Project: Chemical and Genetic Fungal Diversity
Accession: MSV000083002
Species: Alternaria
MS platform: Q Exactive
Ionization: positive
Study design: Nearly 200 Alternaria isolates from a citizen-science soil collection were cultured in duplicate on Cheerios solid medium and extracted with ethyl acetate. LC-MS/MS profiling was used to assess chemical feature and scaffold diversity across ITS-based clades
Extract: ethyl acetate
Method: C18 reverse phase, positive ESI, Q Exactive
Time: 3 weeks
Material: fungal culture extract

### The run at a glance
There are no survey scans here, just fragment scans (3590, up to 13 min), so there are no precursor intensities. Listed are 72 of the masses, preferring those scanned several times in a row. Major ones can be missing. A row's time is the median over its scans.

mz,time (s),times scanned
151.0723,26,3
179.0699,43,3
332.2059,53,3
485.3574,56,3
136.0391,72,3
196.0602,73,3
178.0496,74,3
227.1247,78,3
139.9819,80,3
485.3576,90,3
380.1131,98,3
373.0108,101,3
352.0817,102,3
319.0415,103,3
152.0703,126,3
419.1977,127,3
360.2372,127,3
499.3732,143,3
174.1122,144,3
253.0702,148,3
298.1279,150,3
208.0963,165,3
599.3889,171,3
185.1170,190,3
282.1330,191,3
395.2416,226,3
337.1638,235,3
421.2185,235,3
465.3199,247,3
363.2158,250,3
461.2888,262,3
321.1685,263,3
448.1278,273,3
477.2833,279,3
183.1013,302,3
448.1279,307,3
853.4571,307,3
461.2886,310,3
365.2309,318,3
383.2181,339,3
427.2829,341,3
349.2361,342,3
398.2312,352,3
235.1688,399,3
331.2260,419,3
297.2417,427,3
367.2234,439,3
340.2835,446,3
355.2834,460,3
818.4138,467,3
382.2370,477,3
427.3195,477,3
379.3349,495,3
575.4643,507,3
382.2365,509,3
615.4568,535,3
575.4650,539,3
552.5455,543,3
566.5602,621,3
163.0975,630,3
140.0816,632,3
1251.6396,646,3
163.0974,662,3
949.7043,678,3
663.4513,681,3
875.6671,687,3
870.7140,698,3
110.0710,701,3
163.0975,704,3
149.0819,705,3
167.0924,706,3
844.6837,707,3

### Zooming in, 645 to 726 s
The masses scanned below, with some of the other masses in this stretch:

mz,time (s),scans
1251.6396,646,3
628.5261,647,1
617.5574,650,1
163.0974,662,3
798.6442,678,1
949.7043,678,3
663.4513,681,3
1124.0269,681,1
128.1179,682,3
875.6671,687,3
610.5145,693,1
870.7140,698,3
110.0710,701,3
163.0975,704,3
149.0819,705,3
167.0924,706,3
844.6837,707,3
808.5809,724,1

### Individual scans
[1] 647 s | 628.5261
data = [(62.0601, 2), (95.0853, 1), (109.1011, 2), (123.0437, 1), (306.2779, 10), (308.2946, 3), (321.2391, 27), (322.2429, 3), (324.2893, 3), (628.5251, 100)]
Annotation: Ion formula probably C38H71NNaO4+. This ion alone may not settle the call. (p = 0.79).
Fragment ions: 628.5251 = C38H71NNaO4+ (precursor); 324.2893 = C20H38NO2+; 321.2391 = C18H34NaO3+; 308.2946 = C20H38NO+; 306.2779 = C20H36NO+; 123.0437 = C7H7O2+; 109.1011 = C8H13+; 95.0853 = C7H11+; 62.0601 = C2H8NO+

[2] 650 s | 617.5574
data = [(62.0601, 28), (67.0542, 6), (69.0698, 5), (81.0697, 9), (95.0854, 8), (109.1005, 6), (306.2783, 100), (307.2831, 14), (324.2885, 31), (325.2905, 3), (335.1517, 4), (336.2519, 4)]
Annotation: By mass alone: 109.1005 C8H13+, 95.0854 C7H11+, 81.0697 C6H9+, 67.0542 C5H7+, 62.0601 C2H8NO+.

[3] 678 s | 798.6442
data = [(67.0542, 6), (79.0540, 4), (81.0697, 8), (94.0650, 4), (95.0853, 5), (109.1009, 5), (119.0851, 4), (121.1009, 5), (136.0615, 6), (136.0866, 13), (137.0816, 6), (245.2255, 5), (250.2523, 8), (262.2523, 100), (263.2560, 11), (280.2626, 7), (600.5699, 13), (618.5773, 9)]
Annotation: Ion C46H88NO9+, likely [M+H]+ of C46H87NO9; structure open. (p = 0.99). Likely class: Sphingolipids.
Fragment ions: 600.5699 = C40H74NO2+; 280.2626 = C18H34NO+; 262.2523 = C18H32N+; 250.2523 = C17H32N+; 245.2255 = C18H29+; 119.0851 = C9H11+; 109.1009 = C8H13+; 95.0853 = C7H11+; 94.0650 = C6H8N+; 81.0697 = C6H9+; 79.0540 = C6H7+; 67.0542 = C5H7+

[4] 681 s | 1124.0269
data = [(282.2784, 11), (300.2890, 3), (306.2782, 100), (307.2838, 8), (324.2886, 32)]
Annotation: Ion formula probably C72H135N2O6+. This ion alone may not settle the call. (p = 0.66).
Fragment ions: 324.2886 = C20H38NO2+; 306.2782 = C20H36NO+; 282.2784 = C18H36NO+

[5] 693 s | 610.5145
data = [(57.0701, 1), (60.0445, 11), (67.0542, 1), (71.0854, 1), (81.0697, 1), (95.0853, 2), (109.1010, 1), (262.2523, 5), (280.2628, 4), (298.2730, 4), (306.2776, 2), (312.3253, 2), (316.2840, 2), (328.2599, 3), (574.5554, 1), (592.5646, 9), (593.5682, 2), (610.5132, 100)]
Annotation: Ion C38H69NNaO3+, likely [M+Na]+ of C38H69NO3; structure open. This ion alone may not settle the call. (p = 0.86).
Fragment ions: 610.5132 = C38H69NNaO3+ (precursor); 328.2599 = C20H35NNaO+; 316.2840 = C18H38NO3+; 312.3253 = C20H42NO+; 306.2776 = C20H36NO+; 298.2730 = C18H36NO2+; 280.2628 = C18H34NO+; 262.2523 = C18H32N+; 109.1010 = C8H13+; 95.0853 = C7H11+; 81.0697 = C6H9+; 71.0854 = C5H11+; 67.0542 = C5H7+; 60.0445 = C2H6NO+; 57.0701 = C4H9+

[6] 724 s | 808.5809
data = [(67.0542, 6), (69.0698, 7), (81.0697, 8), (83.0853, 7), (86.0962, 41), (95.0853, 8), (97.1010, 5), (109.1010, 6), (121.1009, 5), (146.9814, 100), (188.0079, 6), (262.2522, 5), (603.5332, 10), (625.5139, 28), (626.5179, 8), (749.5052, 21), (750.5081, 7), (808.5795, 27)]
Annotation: The ion is C44H84NNaO8P+. (p = 0.99).
Fragment ions: 808.5795 = C44H84NNaO8P+ (precursor); 749.5052 = C41H75NaO8P+; 603.5332 = C39H71O4+; 262.2522 = C18H32N+; 188.0079 = C4H8NNaO4P+; 146.9814 = C2H5NaO4P+; 109.1010 = C8H13+; 97.1010 = C7H13+; 95.0853 = C7H11+; 86.0962 = C5H12N+; 83.0853 = C6H11+; 81.0697 = C6H9+; 69.0698 = C5H9+; 67.0542 = C5H7+

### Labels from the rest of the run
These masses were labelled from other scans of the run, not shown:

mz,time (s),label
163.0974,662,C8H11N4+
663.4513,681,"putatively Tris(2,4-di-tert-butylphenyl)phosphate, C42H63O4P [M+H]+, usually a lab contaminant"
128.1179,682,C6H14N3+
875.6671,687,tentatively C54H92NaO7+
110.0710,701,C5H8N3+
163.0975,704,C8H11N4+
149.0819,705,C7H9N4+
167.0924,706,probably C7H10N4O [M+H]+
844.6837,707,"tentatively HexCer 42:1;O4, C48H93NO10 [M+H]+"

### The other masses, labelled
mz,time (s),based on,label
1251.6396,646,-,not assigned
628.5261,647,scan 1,tentatively C38H71NNaO4+
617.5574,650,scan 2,not assigned
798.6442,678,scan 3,probably C46H87NO9 [M+H]+
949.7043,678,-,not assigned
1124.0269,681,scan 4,tentatively C72H135N2O6+
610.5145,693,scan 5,probably C38H69NO3 [M+Na]+
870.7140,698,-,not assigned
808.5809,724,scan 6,C44H84NNaO8P+